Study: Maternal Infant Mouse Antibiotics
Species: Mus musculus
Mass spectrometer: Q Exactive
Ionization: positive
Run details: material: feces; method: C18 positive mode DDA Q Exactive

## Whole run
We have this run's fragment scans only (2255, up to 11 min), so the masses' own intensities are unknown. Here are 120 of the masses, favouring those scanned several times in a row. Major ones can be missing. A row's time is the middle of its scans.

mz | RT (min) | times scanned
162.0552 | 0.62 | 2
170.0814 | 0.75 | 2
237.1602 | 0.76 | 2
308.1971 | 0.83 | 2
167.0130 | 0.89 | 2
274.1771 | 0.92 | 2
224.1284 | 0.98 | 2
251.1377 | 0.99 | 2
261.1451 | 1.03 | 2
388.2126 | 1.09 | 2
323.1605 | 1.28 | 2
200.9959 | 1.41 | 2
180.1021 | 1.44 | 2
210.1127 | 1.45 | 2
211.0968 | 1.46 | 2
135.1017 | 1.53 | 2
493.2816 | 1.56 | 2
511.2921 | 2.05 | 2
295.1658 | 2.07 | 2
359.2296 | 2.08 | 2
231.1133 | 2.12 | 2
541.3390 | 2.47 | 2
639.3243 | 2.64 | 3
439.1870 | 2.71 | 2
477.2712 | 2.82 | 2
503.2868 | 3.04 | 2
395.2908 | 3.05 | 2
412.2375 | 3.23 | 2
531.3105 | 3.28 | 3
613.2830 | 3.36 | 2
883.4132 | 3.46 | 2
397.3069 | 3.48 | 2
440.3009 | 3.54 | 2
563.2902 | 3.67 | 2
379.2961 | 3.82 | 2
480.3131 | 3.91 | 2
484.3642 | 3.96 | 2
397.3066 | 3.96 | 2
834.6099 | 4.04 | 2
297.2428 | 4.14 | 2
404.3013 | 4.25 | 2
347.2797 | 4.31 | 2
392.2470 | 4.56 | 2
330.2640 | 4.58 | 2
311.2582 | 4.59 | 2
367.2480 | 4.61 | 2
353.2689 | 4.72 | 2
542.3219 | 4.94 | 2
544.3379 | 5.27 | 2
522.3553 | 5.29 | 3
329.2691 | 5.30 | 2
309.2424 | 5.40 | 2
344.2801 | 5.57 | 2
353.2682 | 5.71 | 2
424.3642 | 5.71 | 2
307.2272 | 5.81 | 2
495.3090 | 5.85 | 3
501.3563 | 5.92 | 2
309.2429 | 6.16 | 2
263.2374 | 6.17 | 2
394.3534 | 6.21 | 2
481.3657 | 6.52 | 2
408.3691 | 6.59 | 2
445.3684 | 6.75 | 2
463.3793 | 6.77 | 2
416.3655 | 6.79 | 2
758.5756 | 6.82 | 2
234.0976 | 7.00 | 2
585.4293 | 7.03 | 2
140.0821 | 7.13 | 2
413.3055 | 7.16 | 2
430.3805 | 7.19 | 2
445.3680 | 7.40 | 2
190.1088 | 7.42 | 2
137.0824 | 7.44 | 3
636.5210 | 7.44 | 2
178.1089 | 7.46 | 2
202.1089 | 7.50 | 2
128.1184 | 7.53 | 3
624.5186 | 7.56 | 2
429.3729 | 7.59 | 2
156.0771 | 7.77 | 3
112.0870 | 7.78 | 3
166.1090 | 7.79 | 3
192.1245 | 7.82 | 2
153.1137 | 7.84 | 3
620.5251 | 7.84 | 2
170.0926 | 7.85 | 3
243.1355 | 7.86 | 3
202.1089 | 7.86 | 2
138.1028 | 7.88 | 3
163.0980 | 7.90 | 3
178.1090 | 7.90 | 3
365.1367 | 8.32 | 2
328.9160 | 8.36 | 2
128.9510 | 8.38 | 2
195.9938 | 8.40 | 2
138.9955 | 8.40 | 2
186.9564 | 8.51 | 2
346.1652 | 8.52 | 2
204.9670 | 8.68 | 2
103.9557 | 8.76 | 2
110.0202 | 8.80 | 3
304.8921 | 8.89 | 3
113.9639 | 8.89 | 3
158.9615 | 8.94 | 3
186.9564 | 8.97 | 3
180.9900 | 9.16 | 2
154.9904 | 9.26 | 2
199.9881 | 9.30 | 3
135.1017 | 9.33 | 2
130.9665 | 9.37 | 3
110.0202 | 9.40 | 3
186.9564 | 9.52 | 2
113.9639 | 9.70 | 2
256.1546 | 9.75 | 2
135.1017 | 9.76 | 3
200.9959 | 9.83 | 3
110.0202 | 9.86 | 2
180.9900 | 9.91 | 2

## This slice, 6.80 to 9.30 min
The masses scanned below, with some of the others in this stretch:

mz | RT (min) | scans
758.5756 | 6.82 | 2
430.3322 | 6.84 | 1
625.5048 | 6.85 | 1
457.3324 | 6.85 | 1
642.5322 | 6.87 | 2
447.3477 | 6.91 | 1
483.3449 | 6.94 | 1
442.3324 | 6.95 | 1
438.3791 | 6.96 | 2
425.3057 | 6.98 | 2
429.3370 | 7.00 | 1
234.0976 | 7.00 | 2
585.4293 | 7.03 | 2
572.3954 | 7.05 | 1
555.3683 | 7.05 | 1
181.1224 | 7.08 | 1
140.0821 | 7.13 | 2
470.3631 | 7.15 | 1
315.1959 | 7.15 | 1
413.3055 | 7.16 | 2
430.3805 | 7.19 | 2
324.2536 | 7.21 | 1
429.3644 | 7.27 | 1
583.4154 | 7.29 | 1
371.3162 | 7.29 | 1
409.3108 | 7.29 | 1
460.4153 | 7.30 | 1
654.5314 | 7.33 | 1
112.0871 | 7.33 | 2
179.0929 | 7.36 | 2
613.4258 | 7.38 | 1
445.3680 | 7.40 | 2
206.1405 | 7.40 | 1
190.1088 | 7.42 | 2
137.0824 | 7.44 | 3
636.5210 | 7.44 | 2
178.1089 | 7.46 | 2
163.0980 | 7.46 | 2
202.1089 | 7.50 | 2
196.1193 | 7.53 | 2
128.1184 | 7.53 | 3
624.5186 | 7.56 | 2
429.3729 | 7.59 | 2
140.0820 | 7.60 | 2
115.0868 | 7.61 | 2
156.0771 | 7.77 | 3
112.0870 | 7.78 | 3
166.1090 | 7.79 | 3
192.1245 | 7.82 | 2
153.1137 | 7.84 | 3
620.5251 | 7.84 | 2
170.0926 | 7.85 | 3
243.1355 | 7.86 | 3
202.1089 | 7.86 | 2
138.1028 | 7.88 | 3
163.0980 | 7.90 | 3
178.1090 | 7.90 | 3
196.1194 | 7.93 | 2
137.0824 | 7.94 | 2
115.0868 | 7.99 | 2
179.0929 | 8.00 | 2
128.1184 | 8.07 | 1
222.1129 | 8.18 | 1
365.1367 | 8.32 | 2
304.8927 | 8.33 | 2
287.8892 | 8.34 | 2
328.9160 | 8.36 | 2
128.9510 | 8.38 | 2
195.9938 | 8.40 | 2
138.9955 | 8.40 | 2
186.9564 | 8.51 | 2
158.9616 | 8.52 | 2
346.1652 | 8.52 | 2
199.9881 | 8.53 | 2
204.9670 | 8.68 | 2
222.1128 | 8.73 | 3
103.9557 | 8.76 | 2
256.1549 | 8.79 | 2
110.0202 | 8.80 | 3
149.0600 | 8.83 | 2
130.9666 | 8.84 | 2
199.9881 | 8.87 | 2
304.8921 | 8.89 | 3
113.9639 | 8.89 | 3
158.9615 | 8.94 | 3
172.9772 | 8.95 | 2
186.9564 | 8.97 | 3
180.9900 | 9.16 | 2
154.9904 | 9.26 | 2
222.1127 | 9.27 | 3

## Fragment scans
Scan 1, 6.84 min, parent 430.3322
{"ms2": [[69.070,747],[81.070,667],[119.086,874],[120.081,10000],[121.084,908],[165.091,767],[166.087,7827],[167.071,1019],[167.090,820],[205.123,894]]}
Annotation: Likely formula C27H43NO3 ([M+H]+, ion C27H44NO3+). Estimated probability 0.94.
Peaks:
205.123 C13H17O2+
167.071 C9H11O3+
166.087 C9H12NO2+
165.091 C10H13O2+
120.081 C8H10N+
119.086 C9H11+
81.070 C6H9+
69.070 C5H9+

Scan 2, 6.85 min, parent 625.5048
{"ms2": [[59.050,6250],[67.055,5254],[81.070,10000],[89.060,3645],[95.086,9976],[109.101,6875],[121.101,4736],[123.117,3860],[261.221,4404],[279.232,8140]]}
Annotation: Best ion formula, uncertain: C37H69O7+. Another ion of the same compound would help confirm this. Estimated probability 0.78.
Peaks:
279.232 C18H31O2+
261.221 C18H29O+
123.117 C9H15+
109.101 C8H13+
95.086 C7H11+
81.070 C6H9+
67.055 C5H7+
59.050 C3H7O+

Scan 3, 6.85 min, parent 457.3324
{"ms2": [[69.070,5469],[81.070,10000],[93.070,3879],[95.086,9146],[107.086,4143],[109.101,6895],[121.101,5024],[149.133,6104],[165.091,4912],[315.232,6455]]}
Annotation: Ion formula C29H45O4+; adduct and structure open. Estimated probability 0.99.
Peaks:
315.232 C21H31O2+
165.091 C10H13O2+
149.133 C11H17+
109.101 C8H13+
107.086 C8H11+
95.086 C7H11+
93.070 C7H9+
81.070 C6H9+
69.070 C5H9+

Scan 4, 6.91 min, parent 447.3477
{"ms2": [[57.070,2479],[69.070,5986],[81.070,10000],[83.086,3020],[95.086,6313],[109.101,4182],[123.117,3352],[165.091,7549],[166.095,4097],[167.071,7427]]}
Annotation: Ion formula C28H47O4+; adduct and structure open. Estimated probability 0.94.
Peaks:
167.071 C9H11O3+
165.091 C10H13O2+
123.117 C9H15+
109.101 C8H13+
95.086 C7H11+
83.086 C6H11+
81.070 C6H9+
69.070 C5H9+
57.070 C4H9+

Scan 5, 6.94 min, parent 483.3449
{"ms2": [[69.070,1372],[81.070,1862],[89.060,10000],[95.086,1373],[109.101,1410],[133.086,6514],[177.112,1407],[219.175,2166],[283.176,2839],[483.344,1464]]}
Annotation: Ion formula C29H48NaO4+; adduct and structure open. Estimated probability 0.94. Class: Prenol lipids. Another ion of the same compound would help confirm this.
Peaks:
483.344 C29H48NaO4+ (precursor)
219.175 C15H23O+
109.101 C8H13+
95.086 C7H11+
81.070 C6H9+
69.070 C5H9+

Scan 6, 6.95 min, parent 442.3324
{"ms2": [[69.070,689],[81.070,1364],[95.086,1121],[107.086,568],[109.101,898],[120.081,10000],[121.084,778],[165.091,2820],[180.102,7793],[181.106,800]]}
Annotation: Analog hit: FA 18:2 amide of phenylalanine | [M+H]+ | delta +14.0157 | +CH2. (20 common, 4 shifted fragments) That gives C28H43NO3 ([M+H]+). Treat the relationship as a lead only.
Peaks:
180.102 C10H14NO2+
120.081 C8H10N+
109.101 C8H13+
107.086 C8H11+
95.086 C7H11+
81.070 C6H9+
69.070 C5H9+

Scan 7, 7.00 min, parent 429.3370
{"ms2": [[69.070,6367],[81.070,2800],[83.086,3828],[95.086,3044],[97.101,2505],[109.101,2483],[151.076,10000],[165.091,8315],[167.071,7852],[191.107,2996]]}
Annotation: Ion formula C28H45O3+; adduct and structure open. Estimated probability 0.99.
Peaks:
191.107 C12H15O2+
167.071 C9H11O3+
165.091 C10H13O2+
151.076 C9H11O2+
109.101 C8H13+
97.101 C7H13+
95.086 C7H11+
83.086 C6H11+
81.070 C6H9+
69.070 C5H9+

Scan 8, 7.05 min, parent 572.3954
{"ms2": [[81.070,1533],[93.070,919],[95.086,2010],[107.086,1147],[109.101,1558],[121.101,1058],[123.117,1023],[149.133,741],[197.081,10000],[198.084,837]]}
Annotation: Best ion formula, uncertain: C34H54NO6+. Estimated probability 0.85.
Peaks:
197.081 C10H13O4+
149.133 C11H17+
123.117 C9H15+
109.101 C8H13+
107.086 C8H11+
95.086 C7H11+
93.070 C7H9+
81.070 C6H9+

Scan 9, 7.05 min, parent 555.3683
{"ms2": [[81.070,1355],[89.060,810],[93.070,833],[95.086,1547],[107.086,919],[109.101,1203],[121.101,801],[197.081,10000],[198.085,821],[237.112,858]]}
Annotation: Ion formula C34H51O6+; adduct and structure open. Estimated probability 0.94.
Peaks:
237.112 C13H17O4+
197.081 C10H13O4+
109.101 C8H13+
107.086 C8H11+
95.086 C7H11+
93.070 C7H9+
81.070 C6H9+

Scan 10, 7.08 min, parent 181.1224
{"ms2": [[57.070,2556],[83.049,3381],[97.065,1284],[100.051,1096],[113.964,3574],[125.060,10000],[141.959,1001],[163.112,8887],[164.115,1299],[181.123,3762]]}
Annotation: Likely formula C11H16O2 ([M+H]+, ion C11H17O2+). Estimated probability 0.92.
Peaks:
181.123 C11H17O2+ (precursor)
163.112 C11H15O+
125.060 C7H9O2+
97.065 C6H9O+
83.049 C5H7O+
57.070 C4H9+
Chance of each structure for C11H16O2 [M+H]+:
0.11 Dihydroactinidiolide, CC1(C)CCCC2(C)OC(=O)C=C12
0.07 2,2-dimethyl-5,6,7,8-tetrahydro-3H-chromen-4-one, CC1(C)CC(=O)C2=C(CCCC2)O1
0.05 5,5-dimethyl-4-prop-2-enylcyclohexane-1,3-dione, C=CCC1C(=O)CC(=O)CC1(C)C
0.03 2,2-dimethyl-4,5,6,7-tetrahydro-3H-chromen-8-one, CC1(C)CCC2=C(O1)C(=O)CCC2
0.03 4-acetyl-3,5,5-trimethylcyclohex-2-en-1-one, CC(=O)C1C(C)=CC(=O)CC1(C)C
0.71 none of these

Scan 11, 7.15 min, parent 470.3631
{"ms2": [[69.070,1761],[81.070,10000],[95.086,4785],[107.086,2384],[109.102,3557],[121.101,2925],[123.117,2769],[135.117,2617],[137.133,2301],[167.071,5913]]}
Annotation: Ion formula C30H48NO3+; adduct and structure open. Estimated probability 1.00.
Peaks:
167.071 C9H11O3+
137.133 C10H17+
135.117 C10H15+
123.117 C9H15+
109.102 C8H13+
107.086 C8H11+
95.086 C7H11+
81.070 C6H9+
69.070 C5H9+

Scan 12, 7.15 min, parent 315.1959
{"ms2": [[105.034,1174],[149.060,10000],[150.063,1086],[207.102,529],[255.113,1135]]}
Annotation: Best ion formula, uncertain: C20H27O3+. May be an in-source fragment. Estimated probability 0.77.
Peaks:
207.102 C12H15O3+
149.060 C9H9O2+
105.034 C7H5O+

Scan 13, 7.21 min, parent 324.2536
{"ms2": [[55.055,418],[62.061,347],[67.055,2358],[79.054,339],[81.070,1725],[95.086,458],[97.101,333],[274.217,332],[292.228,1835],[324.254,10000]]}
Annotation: Ion formula C19H34NO3+; adduct and structure open. Estimated probability 0.99.
Peaks:
324.254 C19H34NO3+ (precursor)
292.228 C18H30NO2+
274.217 C18H28NO+
97.101 C7H13+
95.086 C7H11+
81.070 C6H9+
79.054 C6H7+
67.055 C5H7+
62.061 C2H8NO+
55.055 C4H7+

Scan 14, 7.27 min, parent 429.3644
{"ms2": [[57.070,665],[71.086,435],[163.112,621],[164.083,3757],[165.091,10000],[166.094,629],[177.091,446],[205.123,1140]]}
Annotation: Low-mass fragments fit 165.091 C10H13O2+, 163.112 C11H15O+, 57.070 C4H9+.

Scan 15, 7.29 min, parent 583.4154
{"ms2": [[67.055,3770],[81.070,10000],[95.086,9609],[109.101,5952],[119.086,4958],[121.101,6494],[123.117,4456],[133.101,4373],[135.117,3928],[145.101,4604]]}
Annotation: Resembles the [M+H]+ spectrum of Astaxanthin (CC(C=CC=C(C)C=CC1C(C)C(=O)C(=O)CC1(C)C)=CC=CC=C(C)C=CC=C(C)C=CC1C(C)C(=O)C(=O)CC1(C)C, m/z 597.3938); the precursor differs by +H2 -O. 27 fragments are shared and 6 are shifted. That gives C40H54O3 ([M+H]+). The scaffold is a hypothesis.
Peaks:
145.101 C11H13+
135.117 C10H15+
133.101 C10H13+
123.117 C9H15+
119.086 C9H11+
109.101 C8H13+
95.086 C7H11+
81.070 C6H9+
67.055 C5H7+

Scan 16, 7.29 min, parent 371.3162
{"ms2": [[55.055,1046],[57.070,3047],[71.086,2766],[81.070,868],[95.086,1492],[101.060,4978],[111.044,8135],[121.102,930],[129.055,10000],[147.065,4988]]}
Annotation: [M+H]+ of C22H42O4. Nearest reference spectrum Di(2-ethylhexyl) adipate, CCCCC(CC)COC(=O)CCCCC(=O)OCC(CC)CCCC; the fit is partial, so an isomer is as likely.
Peaks:
147.065 C6H11O4+
129.055 C6H9O3+
111.044 C6H7O2+
101.060 C5H9O2+
71.086 C5H11+
57.070 C4H9+
55.055 C4H7+

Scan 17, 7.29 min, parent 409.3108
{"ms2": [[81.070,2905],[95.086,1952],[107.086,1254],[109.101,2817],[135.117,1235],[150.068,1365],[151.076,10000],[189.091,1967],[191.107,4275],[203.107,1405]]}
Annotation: Ion formula C28H41O2+; adduct and structure open. Estimated probability 0.97.
Peaks:
203.107 C13H15O2+
191.107 C12H15O2+
189.091 C12H13O2+
151.076 C9H11O2+
150.068 C9H10O2+•
135.117 C10H15+
109.101 C8H13+
107.086 C8H11+
95.086 C7H11+
81.070 C6H9+

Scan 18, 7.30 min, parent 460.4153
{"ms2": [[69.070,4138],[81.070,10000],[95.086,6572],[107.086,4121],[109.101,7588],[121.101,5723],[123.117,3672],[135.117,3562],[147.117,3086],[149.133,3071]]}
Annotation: Likely formula C30H50O2 ([M+NH4]+, ion C30H54NO2+). Estimated probability 0.95. Class: Prenol lipids.
Peaks:
149.133 C11H17+
147.117 C11H15+
135.117 C10H15+
123.117 C9H15+
109.101 C8H13+
107.086 C8H11+
95.086 C7H11+
81.070 C6H9+
69.070 C5H9+
Chance of each structure for C30H50O2 [M+NH4]+:
0.20 diepoxysqualene, CC(=CCCC=C(C)CCC=C(C)CCC1OC1(C)C)CCC=C(C)CCC1OC1(C)C
0.03 CC(=CCCC=C(C)CCC1OC1(C)C)CCC=C(C)CCC=C(C)CCC1OC1(C)C
0.77 none of these

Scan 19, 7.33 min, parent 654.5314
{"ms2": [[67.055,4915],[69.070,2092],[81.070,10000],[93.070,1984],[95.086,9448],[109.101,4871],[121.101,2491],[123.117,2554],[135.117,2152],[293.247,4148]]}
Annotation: Best ion formula, uncertain: C38H72NO7+. Estimated probability 0.77.
Peaks:
293.247 C19H33O2+
135.117 C10H15+
123.117 C9H15+
109.101 C8H13+
95.086 C7H11+
93.070 C7H9+
81.070 C6H9+
69.070 C5H9+
67.055 C5H7+

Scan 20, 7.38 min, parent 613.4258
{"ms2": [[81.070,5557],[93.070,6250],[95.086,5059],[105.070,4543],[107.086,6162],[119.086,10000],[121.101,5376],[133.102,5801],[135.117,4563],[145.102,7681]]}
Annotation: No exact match. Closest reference: Astaxanthin, CC(C=CC=C(C)C=CC1C(C)C(=O)C(=O)CC1(C)C)=CC=CC=C(C)C=CC=C(C)C=CC1C(C)C(=O)C(=O)CC1(C)C ([M+H]+ 597.3938), shifted by +16.0313 (+CH4). 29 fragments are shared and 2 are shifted. That gives C41H56O4 ([M+H]+). The scaffold is a hypothesis.
Peaks:
145.102 C11H13+
135.117 C10H15+
133.102 C10H13+
119.086 C9H11+
107.086 C8H11+
105.070 C8H9+
95.086 C7H11+
93.070 C7H9+
81.070 C6H9+

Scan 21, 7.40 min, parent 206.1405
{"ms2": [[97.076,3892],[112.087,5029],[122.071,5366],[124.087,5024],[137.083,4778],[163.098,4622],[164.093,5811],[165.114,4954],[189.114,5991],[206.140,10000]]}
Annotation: Ion formula C10H16N5+; adduct and structure open. Estimated probability 0.97.
Peaks:
206.140 C10H16N5+ (precursor)
189.114 C10H13N4+
165.114 C8H13N4+
164.093 C7H10N5+
163.098 C8H11N4+
137.083 C6H9N4+
124.087 C6H10N3+
122.071 C6H8N3+
112.087 C5H10N3+
97.076 C5H9N2+

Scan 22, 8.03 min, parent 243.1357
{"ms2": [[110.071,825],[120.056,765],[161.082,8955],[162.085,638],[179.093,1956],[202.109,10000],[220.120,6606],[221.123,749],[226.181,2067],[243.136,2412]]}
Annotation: Ion formula C12H15N6+; adduct and structure open. Another ion of the same compound would help confirm this. Estimated probability 0.97.
Peaks:
243.136 C12H15N6+ (precursor)
202.109 C10H12N5+
161.082 C8H9N4+
120.056 C6H6N3+
110.071 C5H8N3+

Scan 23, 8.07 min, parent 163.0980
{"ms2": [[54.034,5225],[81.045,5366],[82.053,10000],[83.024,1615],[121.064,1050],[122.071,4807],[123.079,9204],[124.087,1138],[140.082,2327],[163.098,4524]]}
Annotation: Ion formula C8H11N4+; adduct and structure open. Estimated probability 1.00.
Peaks:
163.098 C8H11N4+ (precursor)
124.087 C6H10N3+
123.079 C6H9N3+•
122.071 C6H8N3+
121.064 C6H7N3+•
81.045 C4H5N2+
54.034 C3H4N+

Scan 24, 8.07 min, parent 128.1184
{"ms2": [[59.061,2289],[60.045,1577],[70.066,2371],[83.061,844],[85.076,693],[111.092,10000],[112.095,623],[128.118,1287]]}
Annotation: Ion formula C6H14N3+; adduct and structure open. Estimated probability 1.00.
Peaks:
128.118 C6H14N3+ (precursor)
111.092 C6H11N2+
85.076 C4H9N2+
83.061 C4H7N2+
70.066 C4H8N+
59.061 C2H7N2+
Chance of each structure for C6H13N3 [M+H]+:
0.10 2-(2-methyl-4,5-dihydroimidazol-1-yl)ethanamine, CC1=NCCN1CCN
0.90 none of these

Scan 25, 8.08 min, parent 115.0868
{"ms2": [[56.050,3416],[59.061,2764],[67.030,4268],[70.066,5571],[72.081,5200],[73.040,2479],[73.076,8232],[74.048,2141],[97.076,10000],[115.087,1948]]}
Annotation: Likely formula C5H10N2O ([M+H]+, ion C5H11N2O+). Estimated probability 0.89.
Peaks:
115.087 C5H11N2O+ (precursor)
97.076 C5H9N2+
73.076 C3H9N2+
73.040 C2H5N2O+
72.081 C4H10N+
70.066 C4H8N+
67.030 C3H3N2+
59.061 C2H7N2+
56.050 C3H6N+

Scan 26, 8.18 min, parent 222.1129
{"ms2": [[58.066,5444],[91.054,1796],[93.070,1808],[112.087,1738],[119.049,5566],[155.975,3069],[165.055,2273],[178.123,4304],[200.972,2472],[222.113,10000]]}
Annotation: Ion formula C12H16NO3+; adduct and structure open. Estimated probability 1.00.
Peaks:
222.113 C12H16NO3+ (precursor)
178.123 C11H16NO+
165.055 C9H9O3+
119.049 C8H7O+
93.070 C7H9+
91.054 C7H7+
58.066 C3H8N+

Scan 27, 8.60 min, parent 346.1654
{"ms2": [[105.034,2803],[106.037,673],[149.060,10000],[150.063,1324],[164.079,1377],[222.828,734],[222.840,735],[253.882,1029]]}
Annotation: Likely formula C19H20O5 ([M+NH4]+, ion C19H24NO5+). Estimated probability 0.96. Class: Benzene and substituted derivatives.
Peaks:
149.060 C9H9O2+
105.034 C7H5O+
Chance of each structure for C19H20O5 [M+NH4]+:
0.12 3-(2-benzoyloxyethoxy)propyl benzoate, O=C(OCCCOCCOC(=O)c1ccccc1)c1ccccc1
0.08 2-(2-benzoyloxypropoxy)ethyl benzoate, CC(COCCOC(=O)c1ccccc1)OC(=O)c1ccccc1
0.80 none of these

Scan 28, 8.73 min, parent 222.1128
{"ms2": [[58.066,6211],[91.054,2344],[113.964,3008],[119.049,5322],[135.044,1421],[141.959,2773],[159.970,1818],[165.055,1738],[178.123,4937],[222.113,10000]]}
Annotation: Ion formula C12H16NO3+; adduct and structure open. Estimated probability 1.00.
Peaks:
222.113 C12H16NO3+ (precursor)
178.123 C11H16NO+
165.055 C9H9O3+
135.044 C8H7O2+
119.049 C8H7O+
91.054 C7H7+
58.066 C3H8N+

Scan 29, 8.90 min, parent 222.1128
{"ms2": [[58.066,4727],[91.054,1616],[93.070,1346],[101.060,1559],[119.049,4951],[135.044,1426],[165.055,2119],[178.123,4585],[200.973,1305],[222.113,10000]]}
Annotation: Ion formula C12H16NO3+; adduct and structure open. Estimated probability 1.00.
Peaks:
222.113 C12H16NO3+ (precursor)
178.123 C11H16NO+
165.055 C9H9O3+
135.044 C8H7O2+
119.049 C8H7O+
101.060 C5H9O2+
93.070 C7H9+
91.054 C7H7+
58.066 C3H8N+

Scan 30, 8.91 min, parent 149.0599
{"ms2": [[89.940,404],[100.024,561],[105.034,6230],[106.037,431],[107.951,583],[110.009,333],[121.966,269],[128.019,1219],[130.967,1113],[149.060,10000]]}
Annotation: Likely formula C9H8O2 ([M+H]+, ion C9H9O2+). Estimated probability 0.98.
Peaks:
149.060 C9H9O2+ (precursor)
105.034 C7H5O+
Chance of each structure for C9H8O2 [M+H]+:
0.18 Cinnamic acid, O=C(O)C=Cc1ccccc1
0.16 Vinyl benzoate, C=COC(=O)c1ccccc1
0.66 none of these

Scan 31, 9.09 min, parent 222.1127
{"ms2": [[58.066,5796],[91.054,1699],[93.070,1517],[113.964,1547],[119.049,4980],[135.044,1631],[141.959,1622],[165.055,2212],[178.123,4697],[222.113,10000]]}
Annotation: Ion formula C12H16NO3+; adduct and structure open. Estimated probability 1.00.
Peaks:
222.113 C12H16NO3+ (precursor)
178.123 C11H16NO+
165.055 C9H9O3+
135.044 C8H7O2+
119.049 C8H7O+
93.070 C7H9+
91.054 C7H7+
58.066 C3H8N+

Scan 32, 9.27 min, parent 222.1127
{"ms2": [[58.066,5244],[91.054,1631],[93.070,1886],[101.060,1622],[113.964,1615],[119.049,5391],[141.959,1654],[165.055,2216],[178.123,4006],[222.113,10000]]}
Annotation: Ion formula C12H16NO3+; adduct and structure open. Estimated probability 1.00.
Peaks:
222.113 C12H16NO3+ (precursor)
178.123 C11H16NO+
165.055 C9H9O3+
119.049 C8H7O+
101.060 C5H9O2+
93.070 C7H9+
91.054 C7H7+
58.066 C3H8N+

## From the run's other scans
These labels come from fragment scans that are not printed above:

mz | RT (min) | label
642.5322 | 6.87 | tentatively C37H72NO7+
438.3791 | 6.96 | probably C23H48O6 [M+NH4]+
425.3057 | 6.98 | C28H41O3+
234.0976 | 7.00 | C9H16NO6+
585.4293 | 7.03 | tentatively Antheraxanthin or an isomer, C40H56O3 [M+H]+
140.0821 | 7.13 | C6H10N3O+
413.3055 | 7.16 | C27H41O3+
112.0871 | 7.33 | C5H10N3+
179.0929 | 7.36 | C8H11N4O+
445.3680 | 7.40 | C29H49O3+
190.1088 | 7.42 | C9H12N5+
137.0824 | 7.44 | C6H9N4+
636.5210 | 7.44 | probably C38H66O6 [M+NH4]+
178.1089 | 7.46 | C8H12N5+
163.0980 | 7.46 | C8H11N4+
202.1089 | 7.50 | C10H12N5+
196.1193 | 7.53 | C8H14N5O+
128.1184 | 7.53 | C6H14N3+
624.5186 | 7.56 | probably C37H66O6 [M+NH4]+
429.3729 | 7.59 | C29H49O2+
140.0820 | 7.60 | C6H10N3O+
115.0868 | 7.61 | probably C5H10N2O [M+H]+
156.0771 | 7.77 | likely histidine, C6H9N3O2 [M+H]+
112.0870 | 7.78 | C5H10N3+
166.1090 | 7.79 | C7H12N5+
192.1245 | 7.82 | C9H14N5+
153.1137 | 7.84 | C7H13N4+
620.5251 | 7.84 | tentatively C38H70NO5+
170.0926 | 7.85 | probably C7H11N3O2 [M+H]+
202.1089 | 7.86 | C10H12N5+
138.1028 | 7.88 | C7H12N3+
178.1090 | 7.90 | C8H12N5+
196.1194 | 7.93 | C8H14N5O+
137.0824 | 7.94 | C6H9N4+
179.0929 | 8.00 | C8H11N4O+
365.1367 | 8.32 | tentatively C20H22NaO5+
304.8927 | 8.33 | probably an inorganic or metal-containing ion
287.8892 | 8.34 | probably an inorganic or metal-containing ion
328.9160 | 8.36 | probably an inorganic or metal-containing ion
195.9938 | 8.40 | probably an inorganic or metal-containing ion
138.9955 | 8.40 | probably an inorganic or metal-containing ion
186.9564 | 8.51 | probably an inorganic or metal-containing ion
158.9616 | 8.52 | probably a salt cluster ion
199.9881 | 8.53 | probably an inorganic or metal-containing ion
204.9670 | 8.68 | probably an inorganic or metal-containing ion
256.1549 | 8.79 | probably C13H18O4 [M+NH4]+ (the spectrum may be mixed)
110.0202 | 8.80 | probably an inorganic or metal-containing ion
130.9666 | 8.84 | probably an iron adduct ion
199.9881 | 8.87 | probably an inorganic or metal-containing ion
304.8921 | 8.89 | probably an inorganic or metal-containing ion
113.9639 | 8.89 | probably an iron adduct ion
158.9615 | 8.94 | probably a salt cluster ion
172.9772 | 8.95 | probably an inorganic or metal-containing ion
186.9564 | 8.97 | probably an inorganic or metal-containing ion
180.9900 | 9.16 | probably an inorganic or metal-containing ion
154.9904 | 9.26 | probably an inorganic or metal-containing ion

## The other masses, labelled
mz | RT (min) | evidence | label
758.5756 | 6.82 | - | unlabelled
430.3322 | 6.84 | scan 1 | probably C27H43NO3 [M+H]+
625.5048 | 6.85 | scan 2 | tentatively C37H69O7+
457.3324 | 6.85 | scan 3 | C29H45O4+
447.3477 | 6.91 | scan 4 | C28H47O4+
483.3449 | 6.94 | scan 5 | probably C29H48NaO4+
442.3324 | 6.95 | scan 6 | probably C28H43NO3 [M+H]+
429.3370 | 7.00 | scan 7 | C28H45O3+
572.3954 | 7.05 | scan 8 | tentatively C34H54NO6+
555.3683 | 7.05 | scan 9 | C34H51O6+
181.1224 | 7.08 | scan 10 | probably C11H16O2 [M+H]+
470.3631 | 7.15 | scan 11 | C30H48NO3+
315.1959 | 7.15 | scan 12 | tentatively C20H27O3+
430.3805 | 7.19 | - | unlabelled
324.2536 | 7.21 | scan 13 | C19H34NO3+
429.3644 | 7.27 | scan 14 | unlabelled
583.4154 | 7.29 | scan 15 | probably C40H54O3 [M+H]+
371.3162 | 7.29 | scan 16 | tentatively Di(2-ethylhexyl) adipate or an isomer, C22H42O4 [M+H]+, usually a lab contaminant
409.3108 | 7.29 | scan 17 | C28H41O2+
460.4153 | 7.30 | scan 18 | probably C30H50O2 [M+NH4]+
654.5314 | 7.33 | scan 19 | tentatively C38H72NO7+
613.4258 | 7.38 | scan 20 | probably C41H56O4 [M+H]+
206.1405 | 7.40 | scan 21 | C10H16N5+
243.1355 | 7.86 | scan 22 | probably C12H15N6+
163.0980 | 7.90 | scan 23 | C8H11N4+
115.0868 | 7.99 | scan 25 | probably C5H10N2O [M+H]+
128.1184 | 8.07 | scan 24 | C6H14N3+
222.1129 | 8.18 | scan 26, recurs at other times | C12H16NO3+ (perhaps background, or a peak's tail)
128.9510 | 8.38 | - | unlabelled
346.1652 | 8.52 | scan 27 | probably C19H20O5 [M+NH4]+
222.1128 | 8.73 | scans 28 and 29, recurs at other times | C12H16NO3+ (perhaps background, or a peak's tail)
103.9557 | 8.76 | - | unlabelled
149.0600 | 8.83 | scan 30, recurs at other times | probably C9H8O2 [M+H]+ (perhaps background, or a peak's tail)
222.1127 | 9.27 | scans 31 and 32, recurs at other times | C12H16NO3+ (perhaps background, or a peak's tail)